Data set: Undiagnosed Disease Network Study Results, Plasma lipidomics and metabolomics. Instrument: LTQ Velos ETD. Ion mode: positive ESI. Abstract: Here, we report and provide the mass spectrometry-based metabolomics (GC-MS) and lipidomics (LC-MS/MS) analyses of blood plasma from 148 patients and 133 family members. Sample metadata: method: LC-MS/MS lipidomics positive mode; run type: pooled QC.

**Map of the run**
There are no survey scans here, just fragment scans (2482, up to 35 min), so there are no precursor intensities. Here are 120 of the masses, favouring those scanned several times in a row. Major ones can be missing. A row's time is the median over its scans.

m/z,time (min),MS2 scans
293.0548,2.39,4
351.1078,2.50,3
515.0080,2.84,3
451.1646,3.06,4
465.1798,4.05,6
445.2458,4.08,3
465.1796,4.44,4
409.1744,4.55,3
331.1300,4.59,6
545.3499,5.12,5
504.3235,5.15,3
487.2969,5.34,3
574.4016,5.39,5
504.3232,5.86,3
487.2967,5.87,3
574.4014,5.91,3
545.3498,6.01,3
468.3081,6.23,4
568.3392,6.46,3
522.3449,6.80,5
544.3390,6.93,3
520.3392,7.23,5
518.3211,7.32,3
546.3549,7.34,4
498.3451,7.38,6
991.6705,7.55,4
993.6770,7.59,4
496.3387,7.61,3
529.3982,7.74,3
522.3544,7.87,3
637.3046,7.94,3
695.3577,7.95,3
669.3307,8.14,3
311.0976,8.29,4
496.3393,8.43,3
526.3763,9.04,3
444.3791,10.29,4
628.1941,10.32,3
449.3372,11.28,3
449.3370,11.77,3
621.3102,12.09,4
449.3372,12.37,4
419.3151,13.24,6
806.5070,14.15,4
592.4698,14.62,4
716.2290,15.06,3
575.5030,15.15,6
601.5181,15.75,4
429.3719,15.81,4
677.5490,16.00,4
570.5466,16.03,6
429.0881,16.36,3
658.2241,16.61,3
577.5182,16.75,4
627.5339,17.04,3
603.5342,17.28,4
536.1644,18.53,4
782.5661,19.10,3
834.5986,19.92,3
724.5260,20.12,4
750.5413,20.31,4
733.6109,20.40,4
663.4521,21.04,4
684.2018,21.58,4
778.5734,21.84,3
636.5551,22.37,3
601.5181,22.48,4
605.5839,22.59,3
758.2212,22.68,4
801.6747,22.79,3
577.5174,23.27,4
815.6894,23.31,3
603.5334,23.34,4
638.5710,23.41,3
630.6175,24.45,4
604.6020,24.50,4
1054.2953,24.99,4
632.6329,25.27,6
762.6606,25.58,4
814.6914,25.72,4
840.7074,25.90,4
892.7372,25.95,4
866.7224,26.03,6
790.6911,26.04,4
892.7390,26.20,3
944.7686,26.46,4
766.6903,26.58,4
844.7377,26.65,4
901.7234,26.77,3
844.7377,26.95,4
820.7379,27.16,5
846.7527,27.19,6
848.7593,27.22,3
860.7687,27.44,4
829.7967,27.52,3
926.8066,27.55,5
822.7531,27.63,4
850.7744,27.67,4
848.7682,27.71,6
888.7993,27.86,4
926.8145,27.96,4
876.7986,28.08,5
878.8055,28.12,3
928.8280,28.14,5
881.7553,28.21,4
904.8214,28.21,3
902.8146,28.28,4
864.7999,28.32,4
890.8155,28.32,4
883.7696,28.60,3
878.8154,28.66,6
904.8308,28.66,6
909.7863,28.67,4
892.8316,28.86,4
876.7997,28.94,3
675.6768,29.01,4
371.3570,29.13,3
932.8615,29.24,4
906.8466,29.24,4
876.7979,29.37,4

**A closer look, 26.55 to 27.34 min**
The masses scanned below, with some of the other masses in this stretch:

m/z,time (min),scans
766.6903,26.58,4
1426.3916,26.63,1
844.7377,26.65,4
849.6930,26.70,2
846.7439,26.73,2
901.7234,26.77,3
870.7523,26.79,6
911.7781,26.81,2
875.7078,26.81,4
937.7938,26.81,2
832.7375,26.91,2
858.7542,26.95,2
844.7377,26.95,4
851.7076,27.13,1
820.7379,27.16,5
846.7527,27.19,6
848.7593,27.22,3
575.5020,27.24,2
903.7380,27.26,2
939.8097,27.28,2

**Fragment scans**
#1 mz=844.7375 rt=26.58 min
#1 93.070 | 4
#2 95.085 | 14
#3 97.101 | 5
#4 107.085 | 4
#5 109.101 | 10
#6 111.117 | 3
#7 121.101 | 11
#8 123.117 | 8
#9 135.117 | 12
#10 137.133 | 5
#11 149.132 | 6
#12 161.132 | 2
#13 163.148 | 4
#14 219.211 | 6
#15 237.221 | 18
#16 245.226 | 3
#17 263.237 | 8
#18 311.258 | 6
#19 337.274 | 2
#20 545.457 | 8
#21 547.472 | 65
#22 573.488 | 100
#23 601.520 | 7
triacylglycerol; TG 50:4; C53H94O6; [M+NH4]+. Only the total of carbons and double bonds is known.
Peak formulas, by exact mass: 95.085 C7H11+; 97.101 C7H13+; 109.101 C8H13+; 121.101 C9H13+; 123.117 C9H15+; 135.117 C10H15+; 137.133 C10H17+; 149.132 C11H17+; 219.211 C16H27+; 237.221 C16H29O+; 263.237 C18H31O+; 311.258 C19H35O3+; 545.457 C35H61O4+; 547.472 C35H63O4+; 573.488 C37H65O4+; 601.520 C39H69O4+

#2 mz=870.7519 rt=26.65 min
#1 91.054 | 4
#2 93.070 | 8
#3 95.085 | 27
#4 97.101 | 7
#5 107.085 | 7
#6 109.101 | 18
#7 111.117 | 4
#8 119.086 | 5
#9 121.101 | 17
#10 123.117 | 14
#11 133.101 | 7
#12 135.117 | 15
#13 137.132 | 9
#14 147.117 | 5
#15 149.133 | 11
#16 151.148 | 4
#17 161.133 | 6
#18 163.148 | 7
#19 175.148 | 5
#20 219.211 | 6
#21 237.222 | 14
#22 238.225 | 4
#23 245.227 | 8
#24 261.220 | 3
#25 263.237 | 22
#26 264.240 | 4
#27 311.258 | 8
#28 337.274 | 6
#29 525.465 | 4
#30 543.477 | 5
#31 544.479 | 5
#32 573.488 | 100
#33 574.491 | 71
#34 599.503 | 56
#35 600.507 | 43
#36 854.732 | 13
Level 3: TG 52:5 | C55H96O6 | [M+NH4]+. Sum composition; the individual chains are not resolved.
Peak formulas, by exact mass: 93.070 C7H9+; 95.085 C7H11+; 97.101 C7H13+; 107.085 C8H11+; 109.101 C8H13+; 111.117 C8H15+; 119.086 C9H11+; 121.101 C9H13+; 123.117 C9H15+; 133.101 C10H13+; 135.117 C10H15+; 137.132 C10H17+; 147.117 C11H15+; 149.133 C11H17+; 151.148 C11H19+; 161.133 C12H17+; 163.148 C12H19+; 175.148 C13H19+; 219.211 C16H27+; 237.222 C16H29O+; 245.227 C18H29+; 263.237 C18H31O+; 311.258 C19H35O3+; 337.274 C21H37O3+; 525.465 C36H61O2+; 543.477 C36H63O3+; 573.488 C37H65O4+; 599.503 C39H67O4+; 854.732 C55H98O6+•

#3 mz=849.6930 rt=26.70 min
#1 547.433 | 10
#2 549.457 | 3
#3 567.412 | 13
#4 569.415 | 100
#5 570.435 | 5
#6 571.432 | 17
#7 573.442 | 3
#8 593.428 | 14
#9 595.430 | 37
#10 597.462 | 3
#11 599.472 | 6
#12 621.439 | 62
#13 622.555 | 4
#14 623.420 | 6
Appears at about the same time as scan 1, and together they fit one molecule, C53H94O6, as [M+NH4]+ there and [M+Na]+ here. So this ion is probably C53H94NaO6+.

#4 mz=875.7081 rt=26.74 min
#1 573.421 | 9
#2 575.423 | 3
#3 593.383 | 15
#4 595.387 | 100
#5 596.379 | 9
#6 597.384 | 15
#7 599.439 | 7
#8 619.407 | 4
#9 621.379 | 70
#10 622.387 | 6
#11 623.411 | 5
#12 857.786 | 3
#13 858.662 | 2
Appears at about the same time as scan 2, and the two masses fit one molecule, C55H96O6, as [M+NH4]+ there and [M+Na]+ here. So this ion is probably C55H96NaO6+.

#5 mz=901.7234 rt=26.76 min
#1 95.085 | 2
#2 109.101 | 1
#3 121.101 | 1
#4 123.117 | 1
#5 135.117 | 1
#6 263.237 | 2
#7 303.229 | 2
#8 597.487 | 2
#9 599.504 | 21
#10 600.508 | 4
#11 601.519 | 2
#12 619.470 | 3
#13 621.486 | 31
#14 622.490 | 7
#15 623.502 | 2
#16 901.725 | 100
Best ion formula, uncertain: C57H98NaO6+.
Peak formulas, by exact mass: 95.085 C7H11+; 263.237 C18H31O+; 303.229 C18H32NaO2+; 599.504 C39H67O4+; 601.519 C39H69O4+; 901.725 precursor

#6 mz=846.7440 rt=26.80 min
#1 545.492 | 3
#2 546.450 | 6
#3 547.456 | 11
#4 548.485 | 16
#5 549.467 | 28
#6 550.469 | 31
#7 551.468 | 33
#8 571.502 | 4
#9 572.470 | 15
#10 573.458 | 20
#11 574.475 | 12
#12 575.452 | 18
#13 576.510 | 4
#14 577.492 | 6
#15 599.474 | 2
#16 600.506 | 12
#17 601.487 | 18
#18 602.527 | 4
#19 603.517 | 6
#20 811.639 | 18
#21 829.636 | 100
Ion formula C53H98NO6+; adduct and structure open. The selected precursor is its M+2 isotope peak.

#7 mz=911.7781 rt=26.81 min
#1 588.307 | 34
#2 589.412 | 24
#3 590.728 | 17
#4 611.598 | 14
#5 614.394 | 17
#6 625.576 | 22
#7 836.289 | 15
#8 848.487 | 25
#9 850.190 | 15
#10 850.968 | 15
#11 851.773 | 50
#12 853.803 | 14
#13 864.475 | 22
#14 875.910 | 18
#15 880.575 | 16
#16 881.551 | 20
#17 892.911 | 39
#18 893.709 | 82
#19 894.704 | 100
Best ion formula, uncertain: C57H103N2O6+. This ion alone may not settle the call.

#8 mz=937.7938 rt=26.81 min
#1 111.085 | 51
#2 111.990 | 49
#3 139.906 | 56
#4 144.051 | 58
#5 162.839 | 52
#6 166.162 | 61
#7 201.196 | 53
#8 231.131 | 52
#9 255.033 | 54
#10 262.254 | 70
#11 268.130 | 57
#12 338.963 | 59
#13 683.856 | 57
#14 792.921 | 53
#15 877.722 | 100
Best ion formula, uncertain: C59H105N2O6+. This ion alone may not settle the call.

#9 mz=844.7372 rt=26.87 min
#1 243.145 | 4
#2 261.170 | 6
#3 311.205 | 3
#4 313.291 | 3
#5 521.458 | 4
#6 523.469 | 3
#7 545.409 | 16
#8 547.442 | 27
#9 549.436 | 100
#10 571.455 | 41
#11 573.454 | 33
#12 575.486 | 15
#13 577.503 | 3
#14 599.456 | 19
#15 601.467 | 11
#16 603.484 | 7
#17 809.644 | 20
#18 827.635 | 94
Best ion formula, uncertain: C53H98NO6+.

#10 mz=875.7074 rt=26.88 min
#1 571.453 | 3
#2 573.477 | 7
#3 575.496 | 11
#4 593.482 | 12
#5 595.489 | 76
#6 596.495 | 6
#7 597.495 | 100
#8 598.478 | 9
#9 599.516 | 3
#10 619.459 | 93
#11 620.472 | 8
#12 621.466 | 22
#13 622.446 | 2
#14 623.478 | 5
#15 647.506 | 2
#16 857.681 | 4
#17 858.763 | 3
This mass peaks at the same time as that of scan 2, and together they fit one molecule, C55H96O6, as [M+NH4]+ there and [M+Na]+ here. The ion is then C55H96NaO6+.

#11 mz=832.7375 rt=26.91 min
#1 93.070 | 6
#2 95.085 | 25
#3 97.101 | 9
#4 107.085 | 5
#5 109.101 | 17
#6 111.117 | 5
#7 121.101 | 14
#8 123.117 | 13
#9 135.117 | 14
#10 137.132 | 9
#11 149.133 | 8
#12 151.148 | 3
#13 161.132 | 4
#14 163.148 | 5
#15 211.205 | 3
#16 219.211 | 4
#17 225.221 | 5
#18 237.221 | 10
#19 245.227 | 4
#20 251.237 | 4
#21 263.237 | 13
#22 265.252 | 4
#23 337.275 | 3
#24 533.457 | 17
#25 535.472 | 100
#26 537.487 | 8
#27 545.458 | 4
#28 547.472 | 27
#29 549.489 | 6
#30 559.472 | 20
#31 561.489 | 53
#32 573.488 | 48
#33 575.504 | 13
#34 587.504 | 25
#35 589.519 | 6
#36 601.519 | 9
Lipid: TG 49:3 (C52H94O6, [M+NH4]+).
Peak formulas, by exact mass: 93.070 C7H9+; 95.085 C7H11+; 97.101 C7H13+; 107.085 C8H11+; 109.101 C8H13+; 111.117 C8H15+; 121.101 C9H13+; 123.117 C9H15+; 135.117 C10H15+; 137.132 C10H17+; 149.133 C11H17+; 163.148 C12H19+; 225.221 C15H29O+; 237.221 C16H29O+; 245.227 C18H29+; 251.237 C17H31O+; 263.237 C18H31O+; 533.457 C34H61O4+; 535.472 C34H63O4+; 537.487 C34H65O4+; 547.472 C35H63O4+; 549.489 C35H65O4+; 559.472 C36H63O4+; 561.489 C36H65O4+; 573.488 C37H65O4+; 575.504 C37H67O4+; 587.504 C38H67O4+; 589.519 C38H69O4+; 601.519 C39H69O4+

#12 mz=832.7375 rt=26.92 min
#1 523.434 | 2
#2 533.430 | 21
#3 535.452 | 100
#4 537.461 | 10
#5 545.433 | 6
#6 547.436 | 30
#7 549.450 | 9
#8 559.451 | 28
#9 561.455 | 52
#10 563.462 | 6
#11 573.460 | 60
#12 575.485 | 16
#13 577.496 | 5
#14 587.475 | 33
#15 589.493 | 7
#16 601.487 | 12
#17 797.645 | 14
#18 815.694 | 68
Best ion formula, uncertain: C52H98NO6+. A better scan would help confirm this. Much of the strong signal is not assigned to this ion.

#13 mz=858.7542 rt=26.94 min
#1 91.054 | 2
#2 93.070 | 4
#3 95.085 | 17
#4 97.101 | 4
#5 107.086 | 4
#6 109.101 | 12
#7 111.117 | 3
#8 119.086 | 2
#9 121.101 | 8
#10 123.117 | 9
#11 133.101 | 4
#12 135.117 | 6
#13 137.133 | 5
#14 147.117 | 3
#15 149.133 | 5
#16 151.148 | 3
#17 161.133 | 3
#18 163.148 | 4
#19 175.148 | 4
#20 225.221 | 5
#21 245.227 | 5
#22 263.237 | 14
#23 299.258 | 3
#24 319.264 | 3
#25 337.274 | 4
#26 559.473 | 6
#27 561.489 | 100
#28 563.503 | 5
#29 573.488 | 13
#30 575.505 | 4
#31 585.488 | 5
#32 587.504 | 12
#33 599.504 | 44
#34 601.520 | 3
Level 3: TG 51:4 | C54H96O6 | [M+NH4]+. Sum composition; the individual chains are not resolved.
Peak formulas, by exact mass: 95.085 C7H11+; 97.101 C7H13+; 107.086 C8H11+; 109.101 C8H13+; 121.101 C9H13+; 123.117 C9H15+; 135.117 C10H15+; 137.133 C10H17+; 149.133 C11H17+; 225.221 C15H29O+; 245.227 C18H29+; 263.237 C18H31O+; 559.473 C36H63O4+; 561.489 C36H65O4+; 563.503 C36H67O4+; 573.488 C37H65O4+; 575.505 C37H67O4+; 585.488 C38H65O4+; 587.504 C38H67O4+; 599.504 C39H67O4+

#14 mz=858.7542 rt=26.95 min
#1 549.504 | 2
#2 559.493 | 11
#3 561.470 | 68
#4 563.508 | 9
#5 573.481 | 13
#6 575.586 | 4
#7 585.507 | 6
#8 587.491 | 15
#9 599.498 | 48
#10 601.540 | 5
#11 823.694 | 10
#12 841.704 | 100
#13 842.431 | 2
Best ion formula, uncertain: C54H100NO6+.

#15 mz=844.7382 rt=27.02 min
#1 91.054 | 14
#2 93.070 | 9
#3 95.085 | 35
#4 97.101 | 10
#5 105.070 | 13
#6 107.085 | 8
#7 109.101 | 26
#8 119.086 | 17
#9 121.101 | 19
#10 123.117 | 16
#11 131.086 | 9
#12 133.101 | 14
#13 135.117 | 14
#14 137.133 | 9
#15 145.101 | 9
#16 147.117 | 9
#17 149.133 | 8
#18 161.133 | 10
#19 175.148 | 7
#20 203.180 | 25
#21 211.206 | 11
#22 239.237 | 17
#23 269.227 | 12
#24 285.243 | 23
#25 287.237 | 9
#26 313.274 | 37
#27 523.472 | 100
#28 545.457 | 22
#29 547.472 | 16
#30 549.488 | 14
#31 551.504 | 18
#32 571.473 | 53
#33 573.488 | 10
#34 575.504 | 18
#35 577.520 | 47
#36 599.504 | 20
Level 3: TG 50:4 | C53H94O6 | [M+NH4]+. Sum composition; the individual chains are not resolved.
Peak formulas, by exact mass: 91.054 C7H7+; 93.070 C7H9+; 95.085 C7H11+; 97.101 C7H13+; 105.070 C8H9+; 107.085 C8H11+; 109.101 C8H13+; 119.086 C9H11+; 121.101 C9H13+; 123.117 C9H15+; 131.086 C10H11+; 133.101 C10H13+; 135.117 C10H15+; 137.133 C10H17+; 145.101 C11H13+; 147.117 C11H15+; 149.133 C11H17+; 161.133 C12H17+; 175.148 C13H19+; 203.180 C15H23+; 211.206 C14H27O+; 239.237 C16H31O+; 269.227 C20H29+; 285.243 C17H33O3+; 287.237 C20H31O+; 313.274 C19H37O3+; 523.472 C33H63O4+; 545.457 C35H61O4+; 547.472 C35H63O4+; 549.488 C35H65O4+; 551.504 C35H67O4+; 571.473 C37H63O4+; 573.488 C37H65O4+; 575.504 C37H67O4+; 577.520 C37H69O4+; 599.504 C39H67O4+

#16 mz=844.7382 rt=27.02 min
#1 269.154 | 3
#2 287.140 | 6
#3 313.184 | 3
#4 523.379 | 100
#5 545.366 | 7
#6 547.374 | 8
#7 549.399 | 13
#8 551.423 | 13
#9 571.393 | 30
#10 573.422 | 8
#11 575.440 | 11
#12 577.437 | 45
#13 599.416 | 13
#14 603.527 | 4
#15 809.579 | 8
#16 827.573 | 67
Best ion formula, uncertain: C53H98NO6+. A better scan would help confirm this. Much of the strong signal is not assigned to this ion.

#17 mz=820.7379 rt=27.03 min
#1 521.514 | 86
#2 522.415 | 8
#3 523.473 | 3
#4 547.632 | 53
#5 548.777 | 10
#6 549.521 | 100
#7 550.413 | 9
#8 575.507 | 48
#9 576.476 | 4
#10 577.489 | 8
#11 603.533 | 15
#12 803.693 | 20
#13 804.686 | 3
Ion formula C51H98NO6+; adduct and structure open.

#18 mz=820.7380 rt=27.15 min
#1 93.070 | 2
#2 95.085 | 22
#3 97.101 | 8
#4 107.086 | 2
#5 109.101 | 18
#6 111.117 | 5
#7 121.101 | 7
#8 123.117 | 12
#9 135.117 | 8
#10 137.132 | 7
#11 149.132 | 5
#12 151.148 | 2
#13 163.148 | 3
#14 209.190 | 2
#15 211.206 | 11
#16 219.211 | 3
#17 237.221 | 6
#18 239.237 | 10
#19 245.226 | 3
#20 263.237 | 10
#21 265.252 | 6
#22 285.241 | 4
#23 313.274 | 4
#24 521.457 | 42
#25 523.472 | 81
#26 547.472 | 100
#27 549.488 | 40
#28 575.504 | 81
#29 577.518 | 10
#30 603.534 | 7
triacylglycerol; TG 48:2; C51H94O6; [M+NH4]+.
Peak formulas, by exact mass: 95.085 C7H11+; 97.101 C7H13+; 109.101 C8H13+; 111.117 C8H15+; 121.101 C9H13+; 123.117 C9H15+; 135.117 C10H15+; 137.132 C10H17+; 149.132 C11H17+; 211.206 C14H27O+; 237.221 C16H29O+; 239.237 C16H31O+; 263.237 C18H31O+; 265.252 C18H33O+; 313.274 C19H37O3+; 521.457 C33H61O4+; 523.472 C33H63O4+; 547.472 C35H63O4+; 549.488 C35H65O4+; 575.504 C37H67O4+; 577.518 C37H69O4+; 603.534 C39H71O4+

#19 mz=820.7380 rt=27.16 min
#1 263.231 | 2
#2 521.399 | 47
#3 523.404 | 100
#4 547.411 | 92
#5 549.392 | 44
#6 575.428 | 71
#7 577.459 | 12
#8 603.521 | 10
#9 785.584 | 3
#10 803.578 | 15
Ion formula C51H98NO6+; adduct and structure open. A better scan would help confirm this. Much of the strong signal is not assigned to this ion.

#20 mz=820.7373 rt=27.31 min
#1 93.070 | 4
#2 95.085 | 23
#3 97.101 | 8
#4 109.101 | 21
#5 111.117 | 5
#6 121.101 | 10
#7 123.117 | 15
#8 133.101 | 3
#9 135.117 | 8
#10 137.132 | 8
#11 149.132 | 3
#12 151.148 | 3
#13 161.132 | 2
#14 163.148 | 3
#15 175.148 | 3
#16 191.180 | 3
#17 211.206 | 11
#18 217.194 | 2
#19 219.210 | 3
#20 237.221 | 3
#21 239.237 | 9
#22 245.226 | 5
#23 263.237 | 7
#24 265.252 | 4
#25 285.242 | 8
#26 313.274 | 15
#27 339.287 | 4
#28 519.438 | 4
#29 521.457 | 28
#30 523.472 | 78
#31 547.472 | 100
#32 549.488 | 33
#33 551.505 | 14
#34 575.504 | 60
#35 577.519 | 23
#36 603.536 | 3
Lipid: TG 48:2 (C51H94O6, [M+NH4]+). Sum composition; the individual chains are not resolved.
Peak formulas, by exact mass: 95.085 C7H11+; 97.101 C7H13+; 109.101 C8H13+; 111.117 C8H15+; 121.101 C9H13+; 123.117 C9H15+; 135.117 C10H15+; 137.132 C10H17+; 211.206 C14H27O+; 239.237 C16H31O+; 245.226 C18H29+; 263.237 C18H31O+; 265.252 C18H33O+; 285.242 C17H33O3+; 313.274 C19H37O3+; 521.457 C33H61O4+; 523.472 C33H63O4+; 547.472 C35H63O4+; 549.488 C35H65O4+; 551.505 C35H67O4+; 575.504 C37H67O4+; 577.519 C37H69O4+

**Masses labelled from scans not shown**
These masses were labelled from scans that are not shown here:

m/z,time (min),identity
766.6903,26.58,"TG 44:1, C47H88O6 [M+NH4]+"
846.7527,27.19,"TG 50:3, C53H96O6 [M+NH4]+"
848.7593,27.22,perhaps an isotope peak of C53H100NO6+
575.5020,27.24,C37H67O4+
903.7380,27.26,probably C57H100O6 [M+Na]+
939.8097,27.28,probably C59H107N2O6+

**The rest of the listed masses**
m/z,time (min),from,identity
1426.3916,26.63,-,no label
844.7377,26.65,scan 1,"TG 50:4, C53H94O6 [M+NH4]+"
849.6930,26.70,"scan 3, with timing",probably [M+Na]+ of the molecule that gives 844.7377 (TG 50:4)
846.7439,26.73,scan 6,perhaps an isotope peak of C53H98NO6+
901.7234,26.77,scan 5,tentatively C57H98NaO6+
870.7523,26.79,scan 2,"TG 52:5, C55H96O6 [M+NH4]+"
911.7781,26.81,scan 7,tentatively C57H103N2O6+
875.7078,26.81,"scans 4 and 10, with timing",probably [M+Na]+ of the molecule that gives 870.7523 (TG 52:5)
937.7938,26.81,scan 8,tentatively C59H105N2O6+
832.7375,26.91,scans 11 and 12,"TG 49:3, C52H94O6 [M+NH4]+"
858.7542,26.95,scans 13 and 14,"TG 51:4, C54H96O6 [M+NH4]+"
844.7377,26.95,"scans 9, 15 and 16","TG 50:4, C53H94O6 [M+NH4]+"
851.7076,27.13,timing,probably [M+Na]+ of the molecule that gives 846.7527 (TG 50:3)
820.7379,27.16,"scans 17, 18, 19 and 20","TG 48:2, C51H94O6 [M+NH4]+"

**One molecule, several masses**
- At 26.65 min, 2 masses probably come from one molecule, TG 50:4 (C53H94O6): 844.7377 [M+NH4]+ and 849.6930 [M+Na]+.
- At 26.79 min, 2 masses probably come from one molecule, TG 52:5 (C55H96O6): 870.7523 [M+NH4]+ and 875.7078 [M+Na]+.
- At 27.19 min, 2 masses probably come from one molecule, TG 50:3 (C53H96O6): 846.7527 [M+NH4]+ and 851.7076 [M+Na]+.